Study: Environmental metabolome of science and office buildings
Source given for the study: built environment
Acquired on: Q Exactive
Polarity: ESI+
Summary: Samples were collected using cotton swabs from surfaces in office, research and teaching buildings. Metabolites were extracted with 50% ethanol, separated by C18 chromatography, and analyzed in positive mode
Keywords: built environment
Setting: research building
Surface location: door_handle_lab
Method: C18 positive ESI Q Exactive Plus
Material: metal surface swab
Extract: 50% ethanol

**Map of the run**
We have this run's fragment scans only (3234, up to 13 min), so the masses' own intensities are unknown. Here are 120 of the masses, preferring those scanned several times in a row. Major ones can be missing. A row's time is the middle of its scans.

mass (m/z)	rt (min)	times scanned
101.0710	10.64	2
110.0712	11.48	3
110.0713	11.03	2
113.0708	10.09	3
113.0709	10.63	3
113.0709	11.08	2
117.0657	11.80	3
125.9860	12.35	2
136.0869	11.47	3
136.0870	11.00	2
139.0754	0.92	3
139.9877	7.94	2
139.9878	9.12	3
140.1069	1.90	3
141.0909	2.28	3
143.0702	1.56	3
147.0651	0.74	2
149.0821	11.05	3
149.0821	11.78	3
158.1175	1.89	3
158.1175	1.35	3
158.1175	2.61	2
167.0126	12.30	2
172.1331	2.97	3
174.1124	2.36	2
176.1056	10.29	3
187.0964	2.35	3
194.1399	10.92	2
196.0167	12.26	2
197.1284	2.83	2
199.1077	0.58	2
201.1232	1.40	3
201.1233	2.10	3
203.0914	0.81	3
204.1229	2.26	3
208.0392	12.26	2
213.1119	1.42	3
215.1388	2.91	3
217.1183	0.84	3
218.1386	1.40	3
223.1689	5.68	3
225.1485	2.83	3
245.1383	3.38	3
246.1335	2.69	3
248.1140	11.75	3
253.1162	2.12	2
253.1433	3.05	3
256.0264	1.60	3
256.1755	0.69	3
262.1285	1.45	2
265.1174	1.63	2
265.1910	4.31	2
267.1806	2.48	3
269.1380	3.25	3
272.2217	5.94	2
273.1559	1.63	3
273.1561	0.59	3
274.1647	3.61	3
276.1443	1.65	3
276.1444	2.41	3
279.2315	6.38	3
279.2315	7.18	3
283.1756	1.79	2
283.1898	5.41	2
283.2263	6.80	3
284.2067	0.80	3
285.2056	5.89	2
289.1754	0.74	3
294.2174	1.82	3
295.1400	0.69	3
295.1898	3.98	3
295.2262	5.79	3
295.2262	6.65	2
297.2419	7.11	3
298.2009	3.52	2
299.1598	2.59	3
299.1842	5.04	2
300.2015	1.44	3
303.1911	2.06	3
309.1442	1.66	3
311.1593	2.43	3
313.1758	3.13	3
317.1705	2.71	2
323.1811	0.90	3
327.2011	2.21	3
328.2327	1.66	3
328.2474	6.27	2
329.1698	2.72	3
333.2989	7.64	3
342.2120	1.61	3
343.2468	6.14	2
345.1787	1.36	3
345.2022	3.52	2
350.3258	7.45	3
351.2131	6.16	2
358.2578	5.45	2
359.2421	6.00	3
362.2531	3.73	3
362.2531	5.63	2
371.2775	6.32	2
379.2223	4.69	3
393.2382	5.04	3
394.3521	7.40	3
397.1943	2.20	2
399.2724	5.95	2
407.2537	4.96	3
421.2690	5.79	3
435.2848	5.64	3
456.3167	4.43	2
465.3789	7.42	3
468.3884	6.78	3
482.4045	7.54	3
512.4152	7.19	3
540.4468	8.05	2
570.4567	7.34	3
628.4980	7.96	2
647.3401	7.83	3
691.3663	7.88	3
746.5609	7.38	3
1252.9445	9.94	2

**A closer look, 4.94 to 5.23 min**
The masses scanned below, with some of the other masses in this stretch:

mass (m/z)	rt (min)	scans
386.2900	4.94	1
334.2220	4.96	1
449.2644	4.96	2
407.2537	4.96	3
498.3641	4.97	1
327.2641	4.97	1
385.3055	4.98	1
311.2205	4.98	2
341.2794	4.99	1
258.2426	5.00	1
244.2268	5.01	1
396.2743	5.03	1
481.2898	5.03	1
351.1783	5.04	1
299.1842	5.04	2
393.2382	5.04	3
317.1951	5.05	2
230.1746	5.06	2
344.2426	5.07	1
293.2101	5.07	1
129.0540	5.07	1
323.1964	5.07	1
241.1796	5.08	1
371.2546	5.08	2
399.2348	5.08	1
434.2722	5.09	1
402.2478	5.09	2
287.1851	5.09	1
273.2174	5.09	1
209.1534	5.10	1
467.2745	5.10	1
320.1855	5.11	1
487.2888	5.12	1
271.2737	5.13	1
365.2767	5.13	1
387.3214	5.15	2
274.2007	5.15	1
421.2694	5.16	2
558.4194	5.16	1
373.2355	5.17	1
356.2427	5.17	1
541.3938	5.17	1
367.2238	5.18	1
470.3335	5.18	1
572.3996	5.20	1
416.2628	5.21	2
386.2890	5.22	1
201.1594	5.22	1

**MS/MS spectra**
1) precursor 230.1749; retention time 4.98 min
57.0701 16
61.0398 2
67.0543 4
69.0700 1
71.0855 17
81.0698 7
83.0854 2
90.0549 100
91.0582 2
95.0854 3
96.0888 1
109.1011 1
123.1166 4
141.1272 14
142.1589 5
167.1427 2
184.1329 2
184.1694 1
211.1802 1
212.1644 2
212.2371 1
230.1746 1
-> Ion C12H24NO3+, likely [M+H]+ of C12H23NO3; structure open. (p = 0.99).
Annotated peaks: m/z 230.1746 C12H24NO3+ (precursor) | m/z 142.1589 C9H20N+ (C3H4O3 lost) | m/z 141.1272 C9H17O+ (C3H7NO2 lost) | m/z 90.0549 C3H8NO2+ (C9H16O lost) | m/z 81.0698 C6H9+ (C6H15NO3 lost) | m/z 71.0855 C5H11+ (C7H13NO3 lost) | m/z 57.0701 C4H9+ (C8H15NO3 lost)

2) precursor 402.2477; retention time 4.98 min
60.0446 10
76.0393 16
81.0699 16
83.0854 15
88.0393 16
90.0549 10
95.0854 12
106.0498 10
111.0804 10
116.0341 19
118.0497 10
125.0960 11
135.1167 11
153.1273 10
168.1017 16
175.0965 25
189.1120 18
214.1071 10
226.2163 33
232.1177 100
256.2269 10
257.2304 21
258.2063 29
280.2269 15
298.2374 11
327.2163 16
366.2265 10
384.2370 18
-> Ion C20H36NO7+, likely [M+H]+ of C20H35NO7; structure open. (p = 0.92).
Annotated peaks: m/z 384.2370 C20H34NO6+ (H2O lost) | m/z 366.2265 C20H32NO5+ (2 H2O lost) | m/z 327.2163 C18H31O5+ (C2H5NO2 lost) | m/z 298.2374 C17H32NO3+ (C3H4O4 lost) | m/z 280.2269 C17H30NO2+ (C3H6O5 lost) | m/z 258.2063 C14H28NO3+ (C6H8O4 lost) | m/z 256.2269 C15H30NO2+ (C5H6O5 lost) | m/z 232.1177 C10H18NO5+ (C10H18O2 lost) | m/z 226.2163 C14H28NO+ (C6H8O6 lost) | m/z 214.1071 C10H16NO4+ (C10H20O3 lost) | m/z 189.1120 C9H17O4+ | m/z 175.0965 C8H15O4+ | m/z 168.1017 C9H14NO2+ | m/z 153.1273 C10H17O+ | m/z 135.1167 C10H15+ | m/z 125.0960 C8H13O+ | m/z 118.0497 C4H8NO3+ | m/z 116.0341 C4H6NO3+ | m/z 111.0804 C7H11O+ | m/z 106.0498 C3H8NO3+ | m/z 95.0854 C7H11+ | m/z 90.0549 C3H8NO2+ | m/z 88.0393 C3H6NO2+ | m/z 83.0854 C6H11+ | m/z 81.0699 C6H9+ | m/z 76.0393 C2H6NO2+ | m/z 60.0446 C2H6NO+

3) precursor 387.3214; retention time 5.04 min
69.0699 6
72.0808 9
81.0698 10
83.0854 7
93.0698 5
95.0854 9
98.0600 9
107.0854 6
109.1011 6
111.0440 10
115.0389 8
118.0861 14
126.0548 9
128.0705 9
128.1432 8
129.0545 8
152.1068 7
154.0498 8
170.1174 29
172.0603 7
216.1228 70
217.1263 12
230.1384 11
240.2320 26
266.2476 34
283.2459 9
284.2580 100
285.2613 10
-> Ion formula probably C21H43N2O4+. (p = 0.68).
Annotated peaks: m/z 284.2580 C17H34NO2+ (C4H9NO2 lost) | m/z 266.2476 C17H32NO+ (C4H11NO3 lost) | m/z 240.2320 C15H30NO+ (C6H13NO3 lost) | m/z 230.1384 C11H20NO4+ (C10H23N lost) | m/z 216.1228 C10H18NO4+ (C11H25N lost) | m/z 172.0603 C7H10NO4+ | m/z 170.1174 C9H16NO2+ | m/z 154.0498 C7H8NO3+ | m/z 152.1068 C9H14NO+ | m/z 129.0545 C6H9O3+ | m/z 128.1432 C8H18N+ | m/z 128.0705 C6H10NO2+ | m/z 126.0548 C6H8NO2+ | m/z 118.0861 C5H12NO2+ | m/z 115.0389 C5H7O3+ | m/z 111.0440 C6H7O2+ | m/z 109.1011 C8H13+ | m/z 107.0854 C8H11+ | m/z 98.0600 C5H8NO+ | m/z 95.0854 C7H11+ | m/z 93.0698 C7H9+ | m/z 83.0854 C6H11+ | m/z 81.0698 C6H9+ | m/z 72.0808 C4H10N+ | m/z 69.0699 C5H9+

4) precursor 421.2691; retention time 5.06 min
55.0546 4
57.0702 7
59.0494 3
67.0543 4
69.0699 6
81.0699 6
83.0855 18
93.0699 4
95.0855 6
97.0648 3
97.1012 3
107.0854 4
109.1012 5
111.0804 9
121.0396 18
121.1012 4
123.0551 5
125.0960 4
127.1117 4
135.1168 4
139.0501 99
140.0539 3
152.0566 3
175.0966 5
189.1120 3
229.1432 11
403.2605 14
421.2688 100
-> Formula only (level 4): ion C23H37N2O5+; adduct uncertain.
Annotated peaks: m/z 421.2688 C23H37N2O5+ (precursor) | m/z 229.1432 C12H21O4+ (C11H16N2O lost) | m/z 175.0966 C8H15O4+ | m/z 139.0501 C6H7N2O2+ | m/z 135.1168 C10H15+ | m/z 125.0960 C8H13O+ | m/z 123.0551 C6H7N2O+ | m/z 121.0396 C6H5N2O+ | m/z 111.0804 C7H11O+ | m/z 109.1012 C8H13+ | m/z 107.0854 C8H11+ | m/z 95.0855 C7H11+ | m/z 93.0699 C7H9+ | m/z 83.0855 C6H11+ | m/z 81.0699 C6H9+ | m/z 69.0699 C5H9+ | m/z 67.0543 C5H7+ | m/z 57.0702 C4H9+ | m/z 55.0546 C4H7+

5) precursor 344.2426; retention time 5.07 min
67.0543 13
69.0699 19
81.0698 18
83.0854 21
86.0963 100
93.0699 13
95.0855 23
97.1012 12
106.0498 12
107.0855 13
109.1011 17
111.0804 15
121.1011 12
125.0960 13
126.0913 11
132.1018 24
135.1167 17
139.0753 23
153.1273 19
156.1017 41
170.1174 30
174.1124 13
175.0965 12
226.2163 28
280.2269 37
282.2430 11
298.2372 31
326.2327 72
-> Ion C18H34NO5+, likely [M+H]+ of C18H33NO5; structure open. (p = 0.92).
Annotated peaks: m/z 326.2327 C18H32NO4+ (H2O lost) | m/z 298.2372 C17H32NO3+ (CH2O2 lost) | m/z 282.2430 C17H32NO2+ (CH2O3 lost) | m/z 280.2269 C17H30NO2+ (CH2O2 + H2O lost) | m/z 226.2163 C14H28NO+ (C4H6O4 lost) | m/z 175.0965 C8H15O4+ (C10H19NO lost) | m/z 174.1124 C8H16NO3+ (C10H18O2 lost) | m/z 170.1174 C9H16NO2+ (C9H18O3 lost) | m/z 156.1017 C8H14NO2+ (C10H20O3 lost) | m/z 153.1273 C10H17O+ (C8H17NO4 lost) | m/z 139.0753 C8H11O2+ | m/z 135.1167 C10H15+ | m/z 132.1018 C6H14NO2+ | m/z 126.0913 C7H12NO+ | m/z 125.0960 C8H13O+ | m/z 121.1011 C9H13+ | m/z 111.0804 C7H11O+ | m/z 109.1011 C8H13+ | m/z 107.0855 C8H11+ | m/z 106.0498 C3H8NO3+ | m/z 97.1012 C7H13+ | m/z 95.0855 C7H11+ | m/z 93.0699 C7H9+ | m/z 86.0963 C5H12N+ | m/z 83.0854 C6H11+ | m/z 81.0698 C6H9+ | m/z 69.0699 C5H9+ | m/z 67.0543 C5H7+

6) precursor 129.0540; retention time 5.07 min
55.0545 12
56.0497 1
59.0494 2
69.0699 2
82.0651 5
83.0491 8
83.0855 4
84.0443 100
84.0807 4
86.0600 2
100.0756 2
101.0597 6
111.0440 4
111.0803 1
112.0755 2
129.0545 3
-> Ion C6H9O3+, likely [M+H]+ of C6H8O3; structure open. Some main peaks are unassigned, so the spectrum may be mixed.

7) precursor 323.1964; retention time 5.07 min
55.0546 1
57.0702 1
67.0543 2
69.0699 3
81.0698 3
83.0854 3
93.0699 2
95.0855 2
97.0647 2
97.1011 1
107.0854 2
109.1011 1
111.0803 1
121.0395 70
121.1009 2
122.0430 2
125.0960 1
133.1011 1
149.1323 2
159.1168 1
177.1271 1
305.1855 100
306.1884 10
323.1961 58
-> Ion C17H27N2O4+, likely [M+H]+ of C17H26N2O4; structure open. (p = 0.83).
Annotated peaks: m/z 323.1961 C17H27N2O4+ (precursor) | m/z 305.1855 C17H25N2O3+ (H2O lost) | m/z 121.0395 C6H5N2O+

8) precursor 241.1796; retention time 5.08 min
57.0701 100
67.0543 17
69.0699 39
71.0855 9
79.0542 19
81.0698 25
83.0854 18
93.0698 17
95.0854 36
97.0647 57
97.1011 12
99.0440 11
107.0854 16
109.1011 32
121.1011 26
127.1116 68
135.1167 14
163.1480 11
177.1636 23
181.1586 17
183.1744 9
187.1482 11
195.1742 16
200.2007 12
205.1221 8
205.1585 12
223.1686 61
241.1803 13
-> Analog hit: 12-Hydroxy lauric acid | O=C(O)CCCCCCCCCCCO | [M+H-H2O]+ | delta +42.0106 | +C2H2O. Ion formula C14H25O3+. Treat the relationship as a lead only.
Annotated peaks: m/z 241.1803 C14H25O3+ (precursor) | m/z 223.1686 C14H23O2+ (H2O lost) | m/z 205.1585 C14H21O+ (2 H2O lost) | m/z 181.1586 C12H21O+ (C2H4O2 lost) | m/z 163.1480 C12H19+ (C2H6O3 lost) | m/z 135.1167 C10H15+ (C4H10O3 lost) | m/z 127.1116 C8H15O+ (C6H10O2 lost) | m/z 121.1011 C9H13+ (C5H12O3 lost) | m/z 109.1011 C8H13+ (C6H12O3 lost) | m/z 107.0854 C8H11+ (C6H14O3 lost) | m/z 99.0440 C5H7O2+ (C9H18O lost) | m/z 97.1011 C7H13+ (C7H12O3 lost) | m/z 97.0647 C6H9O+ (C8H16O2 lost) | m/z 95.0854 C7H11+ (C7H14O3 lost) | m/z 93.0698 C7H9+ (C7H16O3 lost) | m/z 83.0854 C6H11+ (C8H14O3 lost) | m/z 81.0698 C6H9+ (C8H16O3 lost) | m/z 79.0542 C6H7+ (C8H18O3 lost) | m/z 71.0855 C5H11+ (C9H14O3 lost) | m/z 69.0699 C5H9+ (C9H16O3 lost) | m/z 67.0543 C5H7+ (C9H18O3 lost) | m/z 57.0701 C4H9+ (C10H16O3 lost)

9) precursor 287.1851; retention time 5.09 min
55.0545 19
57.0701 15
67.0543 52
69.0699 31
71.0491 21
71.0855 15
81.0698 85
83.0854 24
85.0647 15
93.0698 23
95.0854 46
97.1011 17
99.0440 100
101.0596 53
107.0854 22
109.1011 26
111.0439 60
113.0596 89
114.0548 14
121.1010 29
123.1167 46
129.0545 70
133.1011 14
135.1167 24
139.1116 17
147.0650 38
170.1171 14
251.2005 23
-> The ion is C15H27O5+. (p = 0.93).
Annotated peaks: m/z 147.0650 C6H11O4+ (C9H16O lost) | m/z 139.1116 C9H15O+ (C6H12O4 lost) | m/z 135.1167 C10H15+ (C5H12O5 lost) | m/z 133.1011 C10H13+ | m/z 129.0545 C6H9O3+ (C9H18O2 lost) | m/z 123.1167 C9H15+ (C6H12O5 lost) | m/z 121.1010 C9H13+ (C6H14O5 lost) | m/z 113.0596 C6H9O2+ (C9H18O3 lost) | m/z 111.0439 C6H7O2+ (C9H20O3 lost) | m/z 109.1011 C8H13+ (C7H14O5 lost) | m/z 107.0854 C8H11+ (C7H16O5 lost) | m/z 101.0596 C5H9O2+ (C10H18O3 lost) | m/z 99.0440 C5H7O2+ (C10H20O3 lost) | m/z 97.1011 C7H13+ (C8H14O5 lost) | m/z 95.0854 C7H11+ (C8H16O5 lost) | m/z 93.0698 C7H9+ (C8H18O5 lost) | m/z 85.0647 C5H9O+ | m/z 83.0854 C6H11+ | m/z 81.0698 C6H9+ | m/z 71.0855 C5H11+ | m/z 71.0491 C4H7O+ | m/z 69.0699 C5H9+ | m/z 67.0543 C5H7+ | m/z 57.0701 C4H9+ | m/z 55.0545 C4H7+

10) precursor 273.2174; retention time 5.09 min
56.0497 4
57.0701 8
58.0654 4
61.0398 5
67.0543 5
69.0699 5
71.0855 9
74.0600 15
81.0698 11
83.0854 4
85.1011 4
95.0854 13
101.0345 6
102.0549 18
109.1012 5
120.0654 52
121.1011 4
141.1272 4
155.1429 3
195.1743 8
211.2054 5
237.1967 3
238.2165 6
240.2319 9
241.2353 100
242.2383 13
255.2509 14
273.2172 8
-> Ion formula probably C14H29N2O3+.

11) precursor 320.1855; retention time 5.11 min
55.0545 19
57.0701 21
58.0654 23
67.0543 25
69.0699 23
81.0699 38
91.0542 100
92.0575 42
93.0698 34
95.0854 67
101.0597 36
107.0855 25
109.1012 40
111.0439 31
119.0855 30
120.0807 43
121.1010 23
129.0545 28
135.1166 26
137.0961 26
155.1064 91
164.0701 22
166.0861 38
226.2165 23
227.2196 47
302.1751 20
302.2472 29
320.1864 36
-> The ion is C18H26NO4+. (p = 0.94).
Annotated peaks: m/z 320.1864 C18H26NO4+ (precursor) | m/z 302.1751 C18H24NO3+ (H2O lost) | m/z 166.0861 C9H12NO2+ (C9H14O2 lost) | m/z 164.0701 C9H10NO2+ (C9H16O2 lost) | m/z 155.1064 C9H15O2+ (C9H11NO2 lost) | m/z 137.0961 C9H13O+ (C9H13NO3 lost) | m/z 135.1166 C10H15+ (C8H11NO4 lost) | m/z 129.0545 C6H9O3+ (C12H17NO lost) | m/z 121.1010 C9H13+ (C9H13NO4 lost) | m/z 120.0807 C8H10N+ | m/z 119.0855 C9H11+ | m/z 111.0439 C6H7O2+ | m/z 109.1012 C8H13+ | m/z 107.0855 C8H11+ | m/z 101.0597 C5H9O2+ | m/z 95.0854 C7H11+ | m/z 93.0698 C7H9+ | m/z 91.0542 C7H7+ | m/z 81.0699 C6H9+ | m/z 69.0699 C5H9+ | m/z 67.0543 C5H7+ | m/z 58.0654 C3H8N+ | m/z 57.0701 C4H9+ | m/z 55.0545 C4H7+

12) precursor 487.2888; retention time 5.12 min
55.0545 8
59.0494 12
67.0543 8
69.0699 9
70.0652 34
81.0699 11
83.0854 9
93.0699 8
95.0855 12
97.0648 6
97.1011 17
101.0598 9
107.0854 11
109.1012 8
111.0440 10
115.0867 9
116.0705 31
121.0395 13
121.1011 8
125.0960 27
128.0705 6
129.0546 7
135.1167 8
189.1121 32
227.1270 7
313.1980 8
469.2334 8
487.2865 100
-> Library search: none. Formula: undetermined. Low-mass fragments fit 135.1167 C10H15+, 129.0546 C6H9O3+, 128.0705 C6H10NO2+, 125.0960 C8H13O+, 121.1011 C9H13+, 116.0705 C5H10NO2+, 115.0867 C5H11N2O+, 111.0440 C6H7O2+, 109.1012 C8H13+, 107.0854 C8H11+, 101.0598 C5H9O2+, 97.1011 C7H13+, 97.0648 C6H9O+, 95.0855 C7H11+, 93.0699 C7H9+, 83.0854 C6H11+, 81.0699 C6H9+, 70.0652 C4H8N+, 69.0699 C5H9+, 67.0543 C5H7+, 59.0494 C3H7O+, 55.0545 C4H7+.

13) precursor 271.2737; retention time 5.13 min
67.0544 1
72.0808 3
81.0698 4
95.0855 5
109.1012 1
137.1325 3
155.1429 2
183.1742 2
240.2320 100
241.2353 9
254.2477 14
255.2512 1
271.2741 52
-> [M+H]+ of C16H34N2O; a weak lead is N-[3-(methylamino)propyl]dodecanamide, CCCCCCCCCCCC(=O)NCCCNC or something close to it. (p = 0.66).
Annotated peaks: m/z 271.2741 C16H35N2O+ (precursor) | m/z 254.2477 C16H32NO+ (NH3 lost) | m/z 240.2320 C15H30NO+ (CH5N lost) | m/z 95.0855 C7H11+

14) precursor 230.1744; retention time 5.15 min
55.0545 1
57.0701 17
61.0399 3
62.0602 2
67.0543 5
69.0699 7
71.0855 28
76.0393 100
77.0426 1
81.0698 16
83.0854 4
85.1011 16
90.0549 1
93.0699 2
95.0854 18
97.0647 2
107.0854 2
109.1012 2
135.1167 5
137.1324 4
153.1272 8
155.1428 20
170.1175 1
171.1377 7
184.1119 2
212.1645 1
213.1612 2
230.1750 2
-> [M+H]+ of Gly-C10:0 (C12H23NO3); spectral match. CCCCCCCCCC(=O)NCC(=O)O.
Annotated peaks: m/z 230.1750 C12H24NO3+ (precursor) | m/z 155.1428 C10H19O+ (*C(=O)CCCCCCCCC) | m/z 137.1324 C10H17+ (C2H7NO3 lost) | m/z 95.0854 C7H11+ (C5H13NO3 lost) | m/z 85.1011 C6H13+ (*CCCCCC) | m/z 83.0854 C6H11+ (C6H13NO3 lost) | m/z 81.0698 C6H9+ (C6H15NO3 lost) | m/z 76.0393 C2H6NO2+ (C10H18O lost) | m/z 71.0855 C5H11+ (*CCCCC) | m/z 69.0699 C5H9+ (C7H15NO3 lost) | m/z 67.0543 C5H7+ (C7H17NO3 lost) | m/z 57.0701 C4H9+ (*CCCC)

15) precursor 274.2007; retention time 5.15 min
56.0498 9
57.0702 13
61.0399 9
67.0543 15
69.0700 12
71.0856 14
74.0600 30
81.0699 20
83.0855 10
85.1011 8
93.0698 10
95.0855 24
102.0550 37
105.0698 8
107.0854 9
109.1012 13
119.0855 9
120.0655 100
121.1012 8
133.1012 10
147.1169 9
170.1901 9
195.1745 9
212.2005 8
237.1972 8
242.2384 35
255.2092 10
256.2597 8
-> Ion C14H28NO4+, likely [M+H]+ of C14H27NO4; structure open. (p = 0.98). Class: Carboxylic acids and derivatives.
Annotated peaks: m/z 212.2005 C13H26NO+ (CH2O3 lost) | m/z 195.1745 C13H23O+ (CH5NO3 lost) | m/z 170.1901 C11H24N+ (C3H4O4 lost) | m/z 147.1169 C11H15+ | m/z 133.1012 C10H13+ | m/z 121.1012 C9H13+ | m/z 120.0655 C4H10NO3+ (C10H18O lost) | m/z 119.0855 C9H11+ | m/z 109.1012 C8H13+ (C6H15NO4 lost) | m/z 107.0854 C8H11+ | m/z 105.0698 C8H9+ | m/z 102.0550 C4H8NO2+ (C10H20O2 lost) | m/z 95.0855 C7H11+ (C7H17NO4 lost) | m/z 93.0698 C7H9+ | m/z 85.1011 C6H13+ (C8H15NO4 lost) | m/z 83.0855 C6H11+ (C8H17NO4 lost) | m/z 81.0699 C6H9+ (C8H19NO4 lost) | m/z 74.0600 C3H8NO+ | m/z 71.0856 C5H11+ | m/z 69.0700 C5H9+ | m/z 67.0543 C5H7+ | m/z 57.0702 C4H9+ | m/z 56.0498 C3H6N+

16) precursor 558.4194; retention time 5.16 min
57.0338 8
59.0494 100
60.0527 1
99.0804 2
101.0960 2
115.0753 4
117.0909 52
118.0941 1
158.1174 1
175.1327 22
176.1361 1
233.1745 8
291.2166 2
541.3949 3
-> Best structure, with high confidence: PPG (9), CC(O)COC(C)COC(C)COC(C)COC(C)COC(C)COC(C)COC(C)COC(C)CO (C27H56O10, [M+NH4]+). (p = 0.97).
Annotated peaks: m/z 233.1745 C12H25O4+ | m/z 175.1327 C9H19O3+ | m/z 117.0909 C6H13O2+ | m/z 115.0753 C6H11O2+ | m/z 59.0494 C3H7O+ | m/z 57.0338 C3H5O+
Structure candidates for C27H56O10 [M+NH4]+, most likely first: PPG (9), CC(O)COC(C)COC(C)COC(C)COC(C)COC(C)COC(C)COC(C)COC(C)CO (0.97) | other (0.03)

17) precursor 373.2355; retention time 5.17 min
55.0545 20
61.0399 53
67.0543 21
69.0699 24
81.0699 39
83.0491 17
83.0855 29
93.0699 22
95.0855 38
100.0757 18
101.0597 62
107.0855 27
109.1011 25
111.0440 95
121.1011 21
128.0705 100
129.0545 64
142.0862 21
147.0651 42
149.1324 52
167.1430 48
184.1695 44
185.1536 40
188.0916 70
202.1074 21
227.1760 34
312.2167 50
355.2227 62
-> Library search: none. Formula: undetermined. Low-mass fragments fit 167.1430 C11H19O+, 149.1324 C11H17+, 147.0651 C6H11O4+, 142.0862 C7H12NO2+, 129.0545 C6H9O3+, 128.0705 C6H10NO2+, 121.1011 C9H13+, 111.0440 C6H7O2+, 109.1011 C8H13+, 107.0855 C8H11+, 101.0597 C5H9O2+, 100.0757 C5H10NO+, 95.0855 C7H11+, 93.0699 C7H9+, 83.0855 C6H11+, 83.0491 C5H7O+, 81.0699 C6H9+, 69.0699 C5H9+, 67.0543 C5H7+, 55.0545 C4H7+.

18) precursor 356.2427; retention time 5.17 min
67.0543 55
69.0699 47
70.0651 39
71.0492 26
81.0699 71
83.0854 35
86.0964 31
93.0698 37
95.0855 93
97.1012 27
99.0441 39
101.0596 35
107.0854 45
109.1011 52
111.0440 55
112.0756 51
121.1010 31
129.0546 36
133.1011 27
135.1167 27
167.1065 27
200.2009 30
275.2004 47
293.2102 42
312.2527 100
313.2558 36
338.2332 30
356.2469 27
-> The ion is C19H34NO5+. (p = 0.98).
Annotated peaks: m/z 356.2469 C19H34NO5+ (precursor) | m/z 338.2332 C19H32NO4+ (H2O lost) | m/z 312.2527 C18H34NO3+ (CO2 lost) | m/z 293.2102 C18H29O3+ (CH5NO2 lost) | m/z 275.2004 C18H27O2+ | m/z 200.2009 C12H26NO+ (C7H8O4 lost) | m/z 167.1065 C10H15O2+ (C9H19NO3 lost) | m/z 135.1167 C10H15+ | m/z 133.1011 C10H13+ | m/z 129.0546 C6H9O3+ | m/z 121.1010 C9H13+ | m/z 112.0756 C6H10NO+ | m/z 111.0440 C6H7O2+ | m/z 109.1011 C8H13+ | m/z 107.0854 C8H11+ | m/z 101.0596 C5H9O2+ | m/z 99.0441 C5H7O2+ | m/z 97.1012 C7H13+ | m/z 95.0855 C7H11+ | m/z 93.0698 C7H9+ | m/z 86.0964 C5H12N+ | m/z 83.0854 C6H11+ | m/z 81.0699 C6H9+ | m/z 71.0492 C4H7O+ | m/z 70.0651 C4H8N+ | m/z 69.0699 C5H9+ | m/z 67.0543 C5H7+

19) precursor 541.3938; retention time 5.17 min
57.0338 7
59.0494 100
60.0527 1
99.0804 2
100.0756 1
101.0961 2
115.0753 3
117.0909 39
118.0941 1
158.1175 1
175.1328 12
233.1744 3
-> Comes out with scan 16, and the two masses fit one molecule, C27H56O10, as [M+NH4]+ there and [M+H]+ here. [M+H]+ of PPG (9) (C27H56O10); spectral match. CC(O)COC(C)COC(C)COC(C)COC(C)COC(C)COC(C)COC(C)COC(C)CO.
Annotated peaks: m/z 233.1744 C12H25O4+ | m/z 175.1328 C9H19O3+ | m/z 117.0909 C6H13O2+ | m/z 115.0753 C6H11O2+ | m/z 101.0961 C6H13O+ | m/z 99.0804 C6H11O+ | m/z 59.0494 C3H7O+ | m/z 57.0338 C3H5O+

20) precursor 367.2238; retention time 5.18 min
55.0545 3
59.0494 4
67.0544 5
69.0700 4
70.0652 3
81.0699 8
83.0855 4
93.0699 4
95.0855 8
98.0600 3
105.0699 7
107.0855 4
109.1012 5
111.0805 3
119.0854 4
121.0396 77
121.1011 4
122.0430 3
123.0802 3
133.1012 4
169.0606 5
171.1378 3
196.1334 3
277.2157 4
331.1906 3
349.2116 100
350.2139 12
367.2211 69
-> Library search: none. Formula: undetermined. Low-mass fragments fit 105.0699 C8H9+, 95.0855 C7H11+, 81.0699 C6H9+.

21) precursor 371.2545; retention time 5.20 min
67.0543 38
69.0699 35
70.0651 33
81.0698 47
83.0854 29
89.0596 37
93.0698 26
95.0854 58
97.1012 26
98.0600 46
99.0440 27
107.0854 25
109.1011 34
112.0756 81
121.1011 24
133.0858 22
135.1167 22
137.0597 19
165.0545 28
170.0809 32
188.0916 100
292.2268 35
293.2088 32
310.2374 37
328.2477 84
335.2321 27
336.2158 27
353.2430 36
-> Ion formula probably C19H35N2O5+. The call may need more than this one scan. (p = 0.53).
Annotated peaks: m/z 353.2430 C19H33N2O4+ (H2O lost) | m/z 336.2158 C19H30NO4+ (H2O + NH3 lost) | m/z 335.2321 C19H31N2O3+ (2 H2O lost) | m/z 328.2477 C18H34NO4+ (HNCO lost) | m/z 310.2374 C18H32NO3+ (CH3NO2 lost) | m/z 292.2268 C18H30NO2+ (CH5NO3 lost) | m/z 188.0916 C8H14NO4+ (C11H21NO lost) | m/z 170.0809 C8H12NO3+ | m/z 165.0545 C9H9O3+ | m/z 137.0597 C8H9O2+ | m/z 135.1167 C10H15+ | m/z 121.1011 C9H13+ | m/z 112.0756 C6H10NO+ | m/z 109.1011 C8H13+ | m/z 107.0854 C8H11+ | m/z 99.0440 C5H7O2+ | m/z 98.0600 C5H8NO+ | m/z 97.1012 C7H13+ | m/z 95.0854 C7H11+ | m/z 93.0698 C7H9+ | m/z 83.0854 C6H11+ | m/z 81.0698 C6H9+ | m/z 70.0651 C4H8N+ | m/z 69.0699 C5H9+ | m/z 67.0543 C5H7+

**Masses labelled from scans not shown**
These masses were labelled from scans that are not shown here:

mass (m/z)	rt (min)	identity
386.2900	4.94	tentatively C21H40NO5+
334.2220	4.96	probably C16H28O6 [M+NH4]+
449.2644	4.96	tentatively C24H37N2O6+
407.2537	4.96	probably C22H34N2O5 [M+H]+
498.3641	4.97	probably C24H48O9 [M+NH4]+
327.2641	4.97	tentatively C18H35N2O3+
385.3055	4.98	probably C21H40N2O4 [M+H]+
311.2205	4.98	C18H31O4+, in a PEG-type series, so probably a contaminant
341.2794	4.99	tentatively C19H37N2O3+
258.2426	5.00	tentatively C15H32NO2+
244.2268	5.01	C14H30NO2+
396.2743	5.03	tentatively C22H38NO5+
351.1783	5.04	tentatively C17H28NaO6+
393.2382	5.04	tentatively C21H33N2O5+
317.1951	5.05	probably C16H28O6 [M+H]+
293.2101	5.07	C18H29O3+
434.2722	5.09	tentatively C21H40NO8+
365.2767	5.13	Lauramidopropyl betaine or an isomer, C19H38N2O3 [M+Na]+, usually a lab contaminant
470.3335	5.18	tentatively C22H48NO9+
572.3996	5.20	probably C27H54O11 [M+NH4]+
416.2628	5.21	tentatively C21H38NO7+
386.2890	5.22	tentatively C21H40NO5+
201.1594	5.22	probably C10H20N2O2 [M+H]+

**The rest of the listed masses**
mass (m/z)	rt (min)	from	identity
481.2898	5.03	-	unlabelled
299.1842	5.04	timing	probably [M+H-H2O]+ of the molecule that gives 317.1951 (C16H28O6)
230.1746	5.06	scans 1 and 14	putatively Gly-C10:0, C12H23NO3 [M+H]+
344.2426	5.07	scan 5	probably C18H33NO5 [M+H]+
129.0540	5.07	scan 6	probably C6H8O3 [M+H]+ (the spectrum may be mixed)
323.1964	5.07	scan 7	probably C17H26N2O4 [M+H]+
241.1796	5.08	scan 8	C14H25O3+
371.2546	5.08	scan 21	tentatively C19H35N2O5+
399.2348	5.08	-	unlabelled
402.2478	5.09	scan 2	probably C20H35NO7 [M+H]+
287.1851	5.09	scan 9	C15H27O5+
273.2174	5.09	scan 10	tentatively C14H29N2O3+
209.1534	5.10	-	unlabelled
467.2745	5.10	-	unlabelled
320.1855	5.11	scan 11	C18H26NO4+
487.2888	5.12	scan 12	unlabelled
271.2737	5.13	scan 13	tentatively N-[3-(methylamino)propyl]dodecanamide or an isomer, C16H34N2O [M+H]+, usually a lab contaminant
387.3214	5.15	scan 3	tentatively C21H43N2O4+
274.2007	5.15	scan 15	probably C14H27NO4 [M+H]+
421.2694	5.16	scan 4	C23H37N2O5+
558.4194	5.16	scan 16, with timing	probably [M+NH4]+ of the molecule that gives 541.3938 (putatively PPG (9)), usually a lab contaminant
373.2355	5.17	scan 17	unlabelled
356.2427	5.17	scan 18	C19H34NO5+
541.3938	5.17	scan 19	putatively PPG (9), C27H56O10 [M+H]+, usually a lab contaminant
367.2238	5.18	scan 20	unlabelled

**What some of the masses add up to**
- At 5.05 min, 2 masses probably come from one molecule, C16H28O6: 317.1951 [M+H]+ and 299.1842 [M+H-H2O]+.
- At 5.17 min, 2 masses probably come from one molecule, putatively PPG (9) (C27H56O10), usually a lab contaminant: 541.3938 [M+H]+ and 558.4194 [M+NH4]+.